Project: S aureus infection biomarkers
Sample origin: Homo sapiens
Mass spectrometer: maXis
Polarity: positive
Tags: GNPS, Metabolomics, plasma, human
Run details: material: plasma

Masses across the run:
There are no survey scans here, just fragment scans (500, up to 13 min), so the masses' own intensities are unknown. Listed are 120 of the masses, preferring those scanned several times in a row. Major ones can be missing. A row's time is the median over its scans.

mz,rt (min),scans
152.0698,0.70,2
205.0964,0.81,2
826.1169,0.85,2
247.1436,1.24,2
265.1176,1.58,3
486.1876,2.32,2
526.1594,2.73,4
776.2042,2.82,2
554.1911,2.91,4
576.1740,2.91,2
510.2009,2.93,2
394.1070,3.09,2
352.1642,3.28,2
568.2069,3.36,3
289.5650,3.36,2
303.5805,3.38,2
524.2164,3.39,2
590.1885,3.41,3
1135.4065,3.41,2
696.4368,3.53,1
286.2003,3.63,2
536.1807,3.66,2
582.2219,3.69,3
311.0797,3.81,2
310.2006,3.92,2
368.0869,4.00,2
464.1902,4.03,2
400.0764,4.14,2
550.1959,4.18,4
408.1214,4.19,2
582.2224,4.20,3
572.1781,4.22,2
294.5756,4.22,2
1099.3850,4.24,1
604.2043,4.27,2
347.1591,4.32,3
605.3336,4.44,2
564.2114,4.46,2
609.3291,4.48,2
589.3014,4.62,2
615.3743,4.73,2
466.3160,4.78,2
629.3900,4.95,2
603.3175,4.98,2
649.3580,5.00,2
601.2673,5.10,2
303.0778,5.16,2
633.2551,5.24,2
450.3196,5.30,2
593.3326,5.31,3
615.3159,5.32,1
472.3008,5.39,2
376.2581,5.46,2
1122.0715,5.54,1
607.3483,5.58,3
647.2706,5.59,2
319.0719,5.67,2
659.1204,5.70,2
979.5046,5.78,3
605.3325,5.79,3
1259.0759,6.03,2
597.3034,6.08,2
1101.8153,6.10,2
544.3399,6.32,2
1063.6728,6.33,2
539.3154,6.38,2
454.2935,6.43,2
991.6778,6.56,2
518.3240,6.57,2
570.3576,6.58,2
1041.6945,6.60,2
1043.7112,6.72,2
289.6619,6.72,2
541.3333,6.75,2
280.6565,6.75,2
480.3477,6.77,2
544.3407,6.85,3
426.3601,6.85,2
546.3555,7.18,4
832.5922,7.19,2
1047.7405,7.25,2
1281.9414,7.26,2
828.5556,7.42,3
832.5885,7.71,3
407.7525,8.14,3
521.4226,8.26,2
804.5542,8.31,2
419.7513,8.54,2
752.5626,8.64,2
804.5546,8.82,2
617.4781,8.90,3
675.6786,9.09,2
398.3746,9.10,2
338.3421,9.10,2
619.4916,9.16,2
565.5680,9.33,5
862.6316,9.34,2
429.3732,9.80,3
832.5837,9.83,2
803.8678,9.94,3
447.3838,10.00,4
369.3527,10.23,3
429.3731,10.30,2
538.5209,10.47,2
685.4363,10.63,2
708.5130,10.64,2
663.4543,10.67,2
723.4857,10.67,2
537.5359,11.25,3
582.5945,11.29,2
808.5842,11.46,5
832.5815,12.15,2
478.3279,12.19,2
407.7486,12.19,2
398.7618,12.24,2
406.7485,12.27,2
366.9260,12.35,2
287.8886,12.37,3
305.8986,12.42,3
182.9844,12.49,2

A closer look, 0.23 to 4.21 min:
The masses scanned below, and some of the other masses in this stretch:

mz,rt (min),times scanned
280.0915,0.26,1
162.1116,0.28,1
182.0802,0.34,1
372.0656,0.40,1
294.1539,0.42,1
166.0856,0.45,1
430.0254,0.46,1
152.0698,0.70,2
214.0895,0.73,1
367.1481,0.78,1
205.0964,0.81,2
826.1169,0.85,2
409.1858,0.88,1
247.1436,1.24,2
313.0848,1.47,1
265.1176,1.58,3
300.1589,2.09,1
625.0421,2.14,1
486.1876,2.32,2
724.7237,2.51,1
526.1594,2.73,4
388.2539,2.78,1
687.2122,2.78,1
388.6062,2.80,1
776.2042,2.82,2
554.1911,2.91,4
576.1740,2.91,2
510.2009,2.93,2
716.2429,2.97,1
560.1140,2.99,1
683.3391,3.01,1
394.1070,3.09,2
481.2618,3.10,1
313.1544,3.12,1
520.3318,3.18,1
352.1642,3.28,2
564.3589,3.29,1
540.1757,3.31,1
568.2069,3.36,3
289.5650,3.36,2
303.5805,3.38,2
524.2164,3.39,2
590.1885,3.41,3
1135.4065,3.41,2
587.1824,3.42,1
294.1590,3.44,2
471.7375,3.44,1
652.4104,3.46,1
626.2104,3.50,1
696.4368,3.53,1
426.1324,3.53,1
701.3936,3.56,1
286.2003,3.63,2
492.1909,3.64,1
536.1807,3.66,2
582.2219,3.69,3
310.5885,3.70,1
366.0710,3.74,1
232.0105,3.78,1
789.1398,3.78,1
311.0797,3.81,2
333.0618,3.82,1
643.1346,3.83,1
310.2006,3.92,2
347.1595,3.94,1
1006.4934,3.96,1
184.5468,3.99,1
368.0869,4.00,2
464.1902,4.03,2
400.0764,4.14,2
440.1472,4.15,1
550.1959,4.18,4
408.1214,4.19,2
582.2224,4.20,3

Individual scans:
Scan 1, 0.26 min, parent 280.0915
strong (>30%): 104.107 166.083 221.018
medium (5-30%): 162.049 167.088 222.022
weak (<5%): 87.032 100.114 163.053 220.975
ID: [M+Na]+ of C8H20NO6P, probably Glycero-3-phosphocholine, C[N+](C)(C)CCOP(=O)([O-])OCC(O)CO. Estimated probability 0.84. Class: Glycerophospholipids.
Peak formulas, by exact mass: 100.114 C6H14N+; 104.107 C5H14NO+ choline; 221.018 C5H11NaO6P+ (piece *CCOP(=O)([O-])OCC(O)CO)
Ranked candidates for C8H20NO6P [M+Na]+: Glycero-3-phosphocholine, C[N+](C)(C)CCOP(=O)([O-])OCC(O)CO (0.84); beta-glycerylphosphocholine, C[N+](C)(C)CCOP(=O)([O-])OC(CO)CO (0.07); not listed (0.09)

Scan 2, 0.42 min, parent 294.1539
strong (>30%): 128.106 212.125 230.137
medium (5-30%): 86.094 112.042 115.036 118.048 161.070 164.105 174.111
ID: C12H24NO7+; most likely C12H23NO7 as [M+H]+. No structure assigned. Estimated probability 0.94.
Peak formulas, by exact mass: 128.106 C7H14NO+; 164.105 C10H14NO+; 174.111 C8H16NO3+; 212.125 C11H18NO3+; 230.137 C11H20NO4+ (CH2O2 + H2O lost)
Ranked candidates for C12H23NO7 [M+H]+: CC(C)CC(NC(C=O)C(O)C(O)C(O)CO)C(=O)O (0.15); CCC(C)C(NC(C=O)C(O)C(O)C(O)CO)C(=O)O (in silico) (0.05); not listed (0.80)

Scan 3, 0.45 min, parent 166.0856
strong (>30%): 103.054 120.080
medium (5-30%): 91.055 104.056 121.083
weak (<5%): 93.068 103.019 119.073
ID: Tentatively Phenylalanine, NC(Cc1ccccc1)C(=O)O (C9H11NO2, [M+H]+). Estimated probability 0.67.
Peak formulas, by exact mass: 91.055 C7H7+ (C2H5NO2 lost); 103.054 C8H7+ (CH5NO2 lost); 120.080 C8H10N+ (CH2O2 lost)
Ranked candidates for C9H11NO2 [M+H]+: Phenylalanine, NC(Cc1ccccc1)C(=O)O (0.67); not listed (0.33)

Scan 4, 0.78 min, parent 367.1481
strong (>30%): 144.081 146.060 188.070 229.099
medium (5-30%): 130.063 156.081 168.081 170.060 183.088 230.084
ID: Tentatively 1-beta-D-Glucopyranosyl-L-tryptophan, NC(Cc1cn(C2OC(CO)C(O)C(O)C2O)c2ccccc12)C(=O)O (C17H22N2O7, [M+H]+). Estimated probability 0.69. Class: Nucleoside and nucleotide analogues.
Peak formulas, by exact mass: 130.063 C9H8N+; 144.081 C10H10N+; 146.060 C9H8NO+; 156.081 C11H10N+; 168.081 C12H10N+; 170.060 C11H8NO+; 188.070 C11H10NO2+; 229.099 C13H13N2O2+
Ranked candidates for C17H22N2O7 [M+H]+: 1-beta-D-Glucopyranosyl-L-tryptophan, NC(Cc1cn(C2OC(CO)C(O)C(O)C2O)c2ccccc12)C(=O)O (0.69); Tryptophan 2-C-mannoside, NC(Cc1c(C2OC(CO)C(O)C(O)C2O)[nH]c2ccccc12)C(=O)O (0.09); not listed (0.22)

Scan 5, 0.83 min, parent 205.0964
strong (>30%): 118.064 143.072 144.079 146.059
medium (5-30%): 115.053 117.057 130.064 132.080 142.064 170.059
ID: [M+H]+ of C11H12N2O2, probably Tryptophan, NC(Cc1c[nH]c2ccccc12)C(=O)O. Estimated probability 0.72. Class: Indoles and derivatives.
Peak formulas, by exact mass: 115.053 C9H7+ (C2H6N2O2 lost); 118.064 C8H8N+ (piece *c1c[nH]c2ccccc12); 130.064 C9H8N+ indolylmethyl (quinolinium); 132.080 C9H10N+ (piece *Cc1c[nH]c2ccccc12); 142.064 C10H8N+ (CH5NO2 lost); 144.079 C10H10N+ (CH3NO2 lost); 146.059 C9H8NO+ (C2H5NO lost); 170.059 C11H8NO+ (H2O + NH3 lost)
Ranked candidates for C11H12N2O2 [M+H]+: Tryptophan, NC(Cc1c[nH]c2ccccc12)C(=O)O (0.72); not listed (0.28)

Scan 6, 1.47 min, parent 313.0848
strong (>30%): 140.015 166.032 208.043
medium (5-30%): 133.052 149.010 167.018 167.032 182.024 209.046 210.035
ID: [M+H]+ of C13H16N2O5S, probably Acetaminophen mercapturate, CC(=O)Nc1ccc(O)c(SCC(NC(C)=O)C(=O)O)c1. Estimated probability 0.78. Class: Carboxylic acids and derivatives.
Peak formulas, by exact mass: 140.015 C6H6NOS+; 166.032 C8H8NOS+; 167.018 C8H7O2S+; 208.043 C10H10NO2S+
Ranked candidates for C13H16N2O5S [M+H]+: Acetaminophen mercapturate, CC(=O)Nc1ccc(O)c(SCC(NC(C)=O)C(=O)O)c1 (0.78); not listed (0.22)

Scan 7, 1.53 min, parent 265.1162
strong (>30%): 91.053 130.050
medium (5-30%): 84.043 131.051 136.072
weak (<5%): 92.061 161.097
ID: [M+H]+ of C13H16N2O4, probably Phenylacetylglutamine, NC(=O)CCC(NC(=O)Cc1ccccc1)C(=O)O. Estimated probability 0.90. Class: Carboxylic acids and derivatives.
Peak formulas, by exact mass: 84.043 C4H6NO+; 91.053 C7H7+ benzyl/tropylium; 130.050 C5H8NO3+ (piece *C(CCC(N)=O)C(=O)O); 161.097 C11H13O+
Ranked candidates for C13H16N2O4 [M+H]+: Phenylacetylglutamine, NC(=O)CCC(NC(=O)Cc1ccccc1)C(=O)O (0.90); not listed (0.10)

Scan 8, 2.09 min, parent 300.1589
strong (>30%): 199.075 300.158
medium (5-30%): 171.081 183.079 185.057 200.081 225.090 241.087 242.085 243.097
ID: Composition C18H22NO3+; not identified further. Estimated probability 1.00. Class: Morphinans.
Peak formulas, by exact mass: 171.081 C12H11O+; 183.079 C13H11O+; 185.057 C12H9O2+; 199.075 C13H11O2+; 225.090 C15H13O2+ (C3H9NO lost); 241.087 C15H13O3+ (C3H9N lost); 300.158 precursor

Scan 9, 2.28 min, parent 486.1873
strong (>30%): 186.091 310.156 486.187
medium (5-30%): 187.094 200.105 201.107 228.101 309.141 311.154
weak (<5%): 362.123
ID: Tentatively Cc1nccn1CC1CCc2c(c3cccc(OC4OC(C(=O)O)C(O)C(O)C4O)c3n2C)C1=O or a related isomer (C24H27N3O8, [M+H]+). Estimated probability 0.61. Class: Indoles and derivatives.
Peak formulas, by exact mass: 186.091 C12H12NO+; 200.105 C13H14NO+; 228.101 C14H14NO2+; 310.156 C18H20N3O2+; 311.154 C22H19N2+; 486.187 precursor

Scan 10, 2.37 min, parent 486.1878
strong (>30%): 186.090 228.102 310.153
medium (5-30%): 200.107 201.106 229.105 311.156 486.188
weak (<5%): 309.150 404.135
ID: Tentatively Cc1nccn1CC1CCc2c(c3cccc(OC4OC(C(=O)O)C(O)C(O)C4O)c3n2C)C1=O or a related isomer (C24H27N3O8, [M+H]+). Estimated probability 0.61.
Peak formulas, by exact mass: 186.090 C12H12NO+; 200.107 C13H14NO+; 228.102 C14H14NO2+; 310.153 C18H20N3O2+; 404.135 C20H22NO8+ (C4H6N2 lost); 486.188 precursor

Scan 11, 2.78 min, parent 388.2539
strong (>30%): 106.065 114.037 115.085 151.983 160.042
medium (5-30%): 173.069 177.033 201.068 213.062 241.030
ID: Tentative composition C16H38NO9+. This scan alone may not settle the call. Some main peaks are unassigned, so the spectrum may be mixed.

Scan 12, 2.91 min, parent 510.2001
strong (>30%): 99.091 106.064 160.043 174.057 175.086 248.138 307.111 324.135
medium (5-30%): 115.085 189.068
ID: Reads as calcium adduct ion (CaC18H38N4O8S+). Estimated probability 0.54.

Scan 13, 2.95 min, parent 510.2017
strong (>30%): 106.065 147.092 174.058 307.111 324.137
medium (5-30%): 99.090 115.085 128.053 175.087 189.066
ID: Reads as calcium adduct ion (CaC18H38N4O8S+). Estimated probability 0.54.

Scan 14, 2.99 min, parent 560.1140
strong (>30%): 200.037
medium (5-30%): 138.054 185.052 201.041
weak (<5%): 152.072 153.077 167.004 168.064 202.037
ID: Tentative composition C22H24F2N3O10S+. Estimated probability 0.75.
Peak formulas, by exact mass: 138.054 C7H8NO2+; 153.077 C5H13O5+

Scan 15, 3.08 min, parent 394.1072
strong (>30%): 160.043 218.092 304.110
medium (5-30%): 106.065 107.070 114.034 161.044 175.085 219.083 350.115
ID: C17H20N3O6S+; most likely C17H19N3O6S as [M+H]+. No structure assigned. Estimated probability 0.86. Class: Carboxylic acids and derivatives.
Peak formulas, by exact mass: 106.065 C7H8N+; 160.043 C6H10NO2S+; 175.085 C10H11N2O+; 218.092 C11H12N3O2+; 304.110 C15H18N3O2S+ (C2H2O4 lost); 350.115 C16H20N3O4S+ (CO2 lost)

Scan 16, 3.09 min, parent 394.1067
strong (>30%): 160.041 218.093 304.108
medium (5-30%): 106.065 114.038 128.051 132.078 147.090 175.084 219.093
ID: C17H20N3O6S+; most likely C17H19N3O6S as [M+H]+. No structure assigned. Estimated probability 0.87. Class: Carboxylic acids and derivatives.
Peak formulas, by exact mass: 106.065 C7H8N+; 114.038 C5H8NS+; 128.051 C9H6N+; 147.090 C9H11N2+

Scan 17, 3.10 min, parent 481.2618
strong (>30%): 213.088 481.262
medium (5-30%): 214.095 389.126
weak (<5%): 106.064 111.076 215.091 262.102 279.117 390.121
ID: [M+Na]+ of C20H42O11, probably decaethylene glycol, OCCOCCOCCOCCOCCOCCOCCOCCOCCOCCO. Another ion of the same compound would help confirm this. Estimated probability 0.73.
Peak formulas, by exact mass: 111.076 C5H12NaO+; 481.262 precursor

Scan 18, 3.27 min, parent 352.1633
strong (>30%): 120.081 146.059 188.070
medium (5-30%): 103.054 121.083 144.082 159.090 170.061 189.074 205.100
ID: [M+H]+ of C20H21N3O3: H-phe-trp-oh, NC(Cc1ccccc1)C(=O)NC(Cc1c[nH]c2ccccc12)C(=O)O, or an isomer much like it. Estimated probability 0.92. Class: Carboxylic acids and derivatives. This scan alone may not settle the call.
Peak formulas, by exact mass: 103.054 C8H7+; 120.081 C8H10N+; 144.082 C10H10N+; 146.059 C9H8NO+; 159.090 C10H11N2+; 170.061 C11H8NO+; 188.070 C11H10NO2+; 205.100 C16H13+

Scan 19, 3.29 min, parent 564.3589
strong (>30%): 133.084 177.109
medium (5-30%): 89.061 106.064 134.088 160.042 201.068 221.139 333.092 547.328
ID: Composition C24H54NO13+; not identified further. Estimated probability 0.97. Class: Organooxygen compounds.
Peak formulas, by exact mass: 89.061 C4H9O2+; 133.084 C6H13O3+; 201.068 C16H9+; 221.139 C10H21O5+; 547.328 C24H51O13+ (NH3 lost)

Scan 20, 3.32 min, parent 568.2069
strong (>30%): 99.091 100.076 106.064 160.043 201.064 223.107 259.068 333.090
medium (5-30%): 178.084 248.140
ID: Tentative composition C24H34N5O9S+. Estimated probability 0.55.
Peak formulas, by exact mass: 99.091 C5H11N2+; 100.076 C5H10NO+; 106.064 C7H8N+; 160.043 C6H10NO2S+; 223.107 C11H15N2O3+

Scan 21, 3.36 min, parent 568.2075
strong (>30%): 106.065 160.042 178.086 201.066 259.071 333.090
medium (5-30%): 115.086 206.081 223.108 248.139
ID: Tentative composition C24H34N5O9S+. Estimated probability 0.55.
Peak formulas, by exact mass: 106.065 C7H8N+; 115.086 C5H11N2O+; 160.042 C6H10NO2S+; 178.086 C10H12NO2+; 206.081 C11H12NO3+; 223.108 C11H15N2O3+

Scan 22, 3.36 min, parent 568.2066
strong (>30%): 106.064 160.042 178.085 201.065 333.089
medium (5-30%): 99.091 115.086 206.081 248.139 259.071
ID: Tentative composition C24H34N5O9S+. Estimated probability 0.55.
Peak formulas, by exact mass: 99.091 C5H11N2+; 106.064 C7H8N+; 115.086 C5H11N2O+; 160.042 C6H10NO2S+; 178.085 C10H12NO2+; 206.081 C11H12NO3+; 248.139 C13H18N3O2+

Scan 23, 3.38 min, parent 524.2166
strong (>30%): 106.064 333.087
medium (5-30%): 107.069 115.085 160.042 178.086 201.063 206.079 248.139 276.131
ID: Tentative composition C23H34N5O7S+. Estimated probability 0.65.
Peak formulas, by exact mass: 106.064 C7H8N+; 160.042 C6H10NO2S+; 178.086 C10H12NO2+; 206.079 C11H12NO3+; 248.139 C13H18N3O2+

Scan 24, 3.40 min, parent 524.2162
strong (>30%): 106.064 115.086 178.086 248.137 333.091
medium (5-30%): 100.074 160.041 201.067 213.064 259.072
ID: Tentative composition C23H34N5O7S+. Estimated probability 0.65.
Peak formulas, by exact mass: 100.074 C5H10NO+; 106.064 C7H8N+; 115.086 C5H11N2O+; 160.041 C6H10NO2S+; 178.086 C10H12NO2+

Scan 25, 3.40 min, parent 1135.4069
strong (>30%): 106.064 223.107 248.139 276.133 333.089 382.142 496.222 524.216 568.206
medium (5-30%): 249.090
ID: Tentative composition C48H67N10O18S2+. Estimated probability 0.65.
Peak formulas, by exact mass: 106.064 C7H8N+

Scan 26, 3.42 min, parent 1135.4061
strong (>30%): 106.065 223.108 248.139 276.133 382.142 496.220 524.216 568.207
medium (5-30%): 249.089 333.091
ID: Tentative composition C48H67N10O18S2+. Estimated probability 0.65.
Peak formulas, by exact mass: 106.065 C7H8N+

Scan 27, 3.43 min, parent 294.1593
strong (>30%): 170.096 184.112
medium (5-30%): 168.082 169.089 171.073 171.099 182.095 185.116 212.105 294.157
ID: [M+H]+ of C18H19N3O, probably ondansetron, Cc1nccn1CC1CCc2c(c3ccccc3n2C)C1=O. Estimated probability 0.82. Class: Indoles and derivatives.
Peak formulas, by exact mass: 170.096 C12H12N+; 182.095 C13H12N+; 184.112 C13H14N+; 212.105 C14H14NO+ (piece *CC1CCc2c(c3ccccc3n2C)C1=O); 294.157 precursor
Ranked candidates for C18H19N3O [M+H]+: ondansetron, Cc1nccn1CC1CCc2c(c3ccccc3n2C)C1=O (0.82); not listed (0.18)

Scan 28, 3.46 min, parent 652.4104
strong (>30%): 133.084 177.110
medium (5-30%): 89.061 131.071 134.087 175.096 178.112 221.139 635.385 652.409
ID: [M+NH4]+ of C28H58O15, probably HO-PEG14-OH, OCCOCCOCCOCCOCCOCCOCCOCCOCCOCCOCCOCCOCCOCCO. Estimated probability 0.83. Class: Organooxygen compounds.
Peak formulas, by exact mass: 89.061 C4H9O2+ (piece *CCOCCO); 131.071 C6H11O3+; 133.084 C6H13O3+ (piece *CCOCCOCCO); 175.096 C8H15O4+; 177.110 C8H17O4+ (piece *CCOCCOCCOCCO); 221.139 C10H21O5+ (piece *CCOCCOCCOCCOCCO); 635.385 C28H59O15+ (NH3 lost); 652.409 precursor
Ranked candidates for C28H58O15 [M+NH4]+: HO-PEG14-OH, OCCOCCOCCOCCOCCOCCOCCOCCOCCOCCOCCOCCOCCOCCO (0.83); not listed (0.17)

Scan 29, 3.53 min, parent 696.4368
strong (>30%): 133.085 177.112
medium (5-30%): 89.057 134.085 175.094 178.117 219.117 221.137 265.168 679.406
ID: Tentatively HO-PEG15-OH, OCCOCCOCCOCCOCCOCCOCCOCCOCCOCCOCCOCCOCCOCCOCCO (C30H62O16, [M+NH4]+). Estimated probability 0.69. Class: Organooxygen compounds.
Peak formulas, by exact mass: 133.085 C6H13O3+; 177.112 C8H17O4+; 219.117 C17H15+; 221.137 C10H21O5+; 679.406 C30H63O16+ (NH3 lost)
Ranked candidates for C30H62O16 [M+NH4]+: HO-PEG15-OH, OCCOCCOCCOCCOCCOCCOCCOCCOCCOCCOCCOCCOCCOCCOCCO (0.69); not listed (0.31)

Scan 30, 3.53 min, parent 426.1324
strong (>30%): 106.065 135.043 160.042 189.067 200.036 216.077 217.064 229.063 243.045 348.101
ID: C18H24N3O7S+; most likely C18H23N3O7S as [M+H]+. No structure assigned. Estimated probability 0.87.
Peak formulas, by exact mass: 106.065 C7H8N+; 135.043 C8H7O2+; 160.042 C6H10NO2S+; 216.077 C11H10N3O2+; 348.101 C16H18N3O4S+ (C2H6O3 lost)

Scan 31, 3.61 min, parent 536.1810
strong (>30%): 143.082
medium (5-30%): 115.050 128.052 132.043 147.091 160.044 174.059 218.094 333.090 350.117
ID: Tentatively CCN1CCN(C(=O)NC(C(=O)NC(C(=O)O)C2NC(C(=O)O)C(C)(C)S2)c2ccccc2)C(=O)C1=O or a related isomer (C23H29N5O8S, [M+H]+). Estimated probability 0.69.
Peak formulas, by exact mass: 115.050 C4H7N2O2+; 128.052 C6H10NS+; 132.043 C8H6NO+; 143.082 C6H11N2O2+; 147.091 C9H11N2+; 160.044 C6H10NO2S+; 174.059 C7H12NO2S+

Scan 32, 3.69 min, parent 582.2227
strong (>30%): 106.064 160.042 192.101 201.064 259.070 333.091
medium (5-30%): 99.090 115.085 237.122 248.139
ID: C25H36N5O9S+; most likely C25H35N5O9S as [M+H]+. No structure assigned. Estimated probability 0.75.
Peak formulas, by exact mass: 99.090 C5H11N2+; 106.064 C7H8N+; 115.085 C5H11N2O+; 160.042 C6H10NO2S+; 192.101 C11H14NO2+; 237.122 C12H17N2O3+; 248.139 C13H18N3O2+
Ranked candidates for C25H35N5O9S [M+H]+: CCOC(=O)C(NC(=O)C(NC(=O)NCCN(CC)C(=O)C(=O)O)c1ccccc1)C1NC(C(=O)O)C(C)(C)S1 (in silico) (0.15); not listed (0.85)

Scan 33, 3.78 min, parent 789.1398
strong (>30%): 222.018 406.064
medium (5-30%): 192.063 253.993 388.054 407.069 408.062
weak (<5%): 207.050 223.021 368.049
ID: Composition C32H30F4N6NaO8S2+; not identified further. Estimated probability 0.95.

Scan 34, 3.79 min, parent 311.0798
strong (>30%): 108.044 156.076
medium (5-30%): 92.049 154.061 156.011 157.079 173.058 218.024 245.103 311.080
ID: [M+H]+ of C12H14N4O4S, probably Sulfadimethoxine, COc1cc(NS(=O)(=O)c2ccc(N)cc2)nc(OC)n1. This scan alone may not settle the call. Estimated probability 0.71.
Peak formulas, by exact mass: 92.049 C6H6N+ (piece *c1ccc(N)cc1); 108.044 C6H6NO+; 154.061 C6H8N3O2+ (piece *Nc1cc(OC)nc(OC)n1); 156.011 C6H6NO2S+ (piece *S(=O)(=O)c1ccc(N)cc1); 156.076 C6H10N3O2+ (piece *Nc1cc(OC)nc(OC)n1); 218.024 C6H8N3O4S+ (piece *S(=O)(=O)Nc1cc(OC)nc(OC)n1); 245.103 C12H13N4O2+ (H2O2S lost); 311.080 precursor
Ranked candidates for C12H14N4O4S [M+H]+: Sulfadimethoxine, COc1cc(NS(=O)(=O)c2ccc(N)cc2)nc(OC)n1 (0.71); sulphamoprine, COc1cc(OC)nc(NS(=O)(=O)c2ccc(N)cc2)n1 (0.08); Sulfadoxine, COc1ncnc(NS(=O)(=O)c2ccc(N)cc2)c1OC (0.04); not listed (0.17)

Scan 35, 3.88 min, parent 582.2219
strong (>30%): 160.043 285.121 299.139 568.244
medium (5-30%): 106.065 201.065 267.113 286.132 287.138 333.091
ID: Tentative composition C25H36N5O9S+. This scan alone may not settle the call. Estimated probability 0.70.
Peak formulas, by exact mass: 106.065 C7H8N+; 160.043 C6H10NO2S+

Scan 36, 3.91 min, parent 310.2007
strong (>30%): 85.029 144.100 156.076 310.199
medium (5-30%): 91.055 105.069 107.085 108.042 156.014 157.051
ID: Composition C17H28NO4+; not identified further. Estimated probability 1.00. Class: Fatty Acyls.
Peak formulas, by exact mass: 85.029 C4H5O2+; 91.055 C7H7+; 105.069 C8H9+; 107.085 C8H11+; 157.051 C7H9O4+; 310.199 precursor

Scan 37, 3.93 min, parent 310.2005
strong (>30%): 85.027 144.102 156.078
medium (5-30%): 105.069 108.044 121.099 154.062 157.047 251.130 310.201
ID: Tentatively the lipid CAR 10:3 (C17H27NO4, [M+H]+). Estimated probability 0.57.
Peak formulas, by exact mass: 85.027 C4H5O2+; 105.069 C8H9+; 108.044 C6H6NO+; 144.102 C7H14NO2+; 251.130 C14H19O4+ (C3H9N lost); 310.201 precursor

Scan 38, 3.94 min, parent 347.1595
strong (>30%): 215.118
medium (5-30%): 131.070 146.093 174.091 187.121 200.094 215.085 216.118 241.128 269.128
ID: C18H23N2O5+; most likely C18H22N2O5 as [M+H]+. No structure assigned. Estimated probability 0.88.
Peak formulas, by exact mass: 131.070 C6H11O3+; 174.091 C11H12NO+; 187.121 C12H15N2+; 215.085 C17H11+; 215.118 C13H15N2O+; 269.128 C16H17N2O2+ (C2H6O3 lost)

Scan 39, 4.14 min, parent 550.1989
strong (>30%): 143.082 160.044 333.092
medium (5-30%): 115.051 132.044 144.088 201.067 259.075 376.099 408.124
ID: Tentatively CCN1CCN(C(=O)NC(C(=O)NC(C(=O)OC)C2NC(C(=O)O)C(C)(C)S2)c2ccccc2)C(=O)C1=O or a related isomer (C24H31N5O8S, [M+H]+). Estimated probability 0.61.
Peak formulas, by exact mass: 115.051 C4H7N2O2+; 132.044 C8H6NO+; 143.082 C6H11N2O2+; 160.044 C6H10NO2S+

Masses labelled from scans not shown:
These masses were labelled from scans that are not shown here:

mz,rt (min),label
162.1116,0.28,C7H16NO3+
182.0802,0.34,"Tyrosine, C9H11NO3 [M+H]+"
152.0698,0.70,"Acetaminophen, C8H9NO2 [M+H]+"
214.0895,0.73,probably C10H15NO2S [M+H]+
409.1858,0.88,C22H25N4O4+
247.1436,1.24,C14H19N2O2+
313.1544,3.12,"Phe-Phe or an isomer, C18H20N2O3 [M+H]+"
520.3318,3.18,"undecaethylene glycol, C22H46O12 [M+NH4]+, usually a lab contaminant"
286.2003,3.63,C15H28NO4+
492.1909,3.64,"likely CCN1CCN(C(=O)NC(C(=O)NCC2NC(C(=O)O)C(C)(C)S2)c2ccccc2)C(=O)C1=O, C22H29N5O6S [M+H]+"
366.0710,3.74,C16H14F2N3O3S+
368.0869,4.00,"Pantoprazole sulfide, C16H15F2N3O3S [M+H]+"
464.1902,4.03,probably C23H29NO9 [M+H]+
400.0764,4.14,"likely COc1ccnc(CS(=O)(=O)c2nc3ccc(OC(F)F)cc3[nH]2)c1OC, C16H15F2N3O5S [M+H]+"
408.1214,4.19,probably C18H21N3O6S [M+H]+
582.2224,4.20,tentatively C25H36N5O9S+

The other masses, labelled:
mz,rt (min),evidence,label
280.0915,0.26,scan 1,"likely Glycero-3-phosphocholine, C8H20NO6P [M+Na]+"
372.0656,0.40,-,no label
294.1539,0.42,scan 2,probably C12H23NO7 [M+H]+
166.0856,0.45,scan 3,"tentatively Phenylalanine, C9H11NO2 [M+H]+"
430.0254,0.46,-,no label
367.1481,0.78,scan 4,"tentatively 1-beta-D-Glucopyranosyl-L-tryptophan, C17H22N2O7 [M+H]+"
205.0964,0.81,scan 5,"likely Tryptophan, C11H12N2O2 [M+H]+"
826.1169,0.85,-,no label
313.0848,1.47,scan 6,"likely Acetaminophen mercapturate, C13H16N2O5S [M+H]+"
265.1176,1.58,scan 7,"likely Phenylacetylglutamine, C13H16N2O4 [M+H]+"
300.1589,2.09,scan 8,C18H22NO3+
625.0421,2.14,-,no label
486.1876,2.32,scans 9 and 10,"tentatively Cc1nccn1CC1CCc2c(c3cccc(OC4OC(C(=O)O)C(O)C(O)C4O)c3n2C)C1=O or an isomer, C24H27N3O8 [M+H]+"
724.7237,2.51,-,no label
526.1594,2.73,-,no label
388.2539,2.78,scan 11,tentatively C16H38NO9+ (the spectrum may be mixed)
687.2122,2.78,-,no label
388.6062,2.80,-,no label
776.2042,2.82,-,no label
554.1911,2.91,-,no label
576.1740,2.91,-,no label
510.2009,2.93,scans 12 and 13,probably a calcium adduct ion
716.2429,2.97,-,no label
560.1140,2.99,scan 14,tentatively C22H24F2N3O10S+
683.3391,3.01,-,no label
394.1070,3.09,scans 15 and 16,probably C17H19N3O6S [M+H]+
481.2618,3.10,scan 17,"likely decaethylene glycol, C20H42O11 [M+Na]+, usually a lab contaminant"
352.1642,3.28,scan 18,"likely H-phe-trp-oh or an isomer, C20H21N3O3 [M+H]+"
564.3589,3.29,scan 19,C24H54NO13+
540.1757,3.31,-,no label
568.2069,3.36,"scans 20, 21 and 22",tentatively C24H34N5O9S+
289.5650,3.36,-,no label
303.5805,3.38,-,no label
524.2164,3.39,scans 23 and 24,tentatively C23H34N5O7S+
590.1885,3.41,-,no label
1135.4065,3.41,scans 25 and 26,tentatively C48H67N10O18S2+
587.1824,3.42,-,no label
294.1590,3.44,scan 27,"likely ondansetron, C18H19N3O [M+H]+"
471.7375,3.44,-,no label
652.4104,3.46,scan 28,"likely HO-PEG14-OH, C28H58O15 [M+NH4]+, usually a lab contaminant"
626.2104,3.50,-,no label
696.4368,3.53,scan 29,"tentatively HO-PEG15-OH, C30H62O16 [M+NH4]+, usually a lab contaminant"
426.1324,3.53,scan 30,probably C18H23N3O7S [M+H]+
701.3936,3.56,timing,"probably [M+Na]+ of the molecule that gives 696.4368 (tentatively HO-PEG15-OH), usually a lab contaminant"
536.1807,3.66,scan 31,"tentatively CCN1CCN(C(=O)NC(C(=O)NC(C(=O)O)C2NC(C(=O)O)C(C)(C)S2)c2ccccc2)C(=O)C1=O or an isomer, C23H29N5O8S [M+H]+"
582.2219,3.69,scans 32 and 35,probably C25H35N5O9S [M+H]+
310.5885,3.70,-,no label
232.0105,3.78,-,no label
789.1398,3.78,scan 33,C32H30F4N6NaO8S2+
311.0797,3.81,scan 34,"likely Sulfadimethoxine, C12H14N4O4S [M+H]+, often an added standard"
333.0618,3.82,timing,"probably [M+Na]+ of the molecule that gives 311.0797 (likely Sulfadimethoxine), often an added standard"
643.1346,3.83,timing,"probably [2M+Na]+ of the molecule that gives 311.0797 (likely Sulfadimethoxine), often an added standard"
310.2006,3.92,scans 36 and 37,"tentatively CAR 10:3, C17H27NO4 [M+H]+"
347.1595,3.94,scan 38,probably C18H22N2O5 [M+H]+
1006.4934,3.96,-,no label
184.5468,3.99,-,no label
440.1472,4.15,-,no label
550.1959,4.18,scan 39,"tentatively CCN1CCN(C(=O)NC(C(=O)NC(C(=O)OC)C2NC(C(=O)O)C(C)(C)S2)c2ccccc2)C(=O)C1=O or an isomer, C24H31N5O8S [M+H]+"

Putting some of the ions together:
- At 3.53 min, 2 masses probably come from one molecule, tentatively HO-PEG15-OH (C30H62O16), usually a lab contaminant: 696.4368 [M+NH4]+ and 701.3936 [M+Na]+.
- At 3.81 min, 3 masses probably come from one molecule, likely Sulfadimethoxine (C12H14N4O4S), often an added standard: 311.0797 [M+H]+, 333.0618 [M+Na]+ and 643.1346 [2M+Na]+.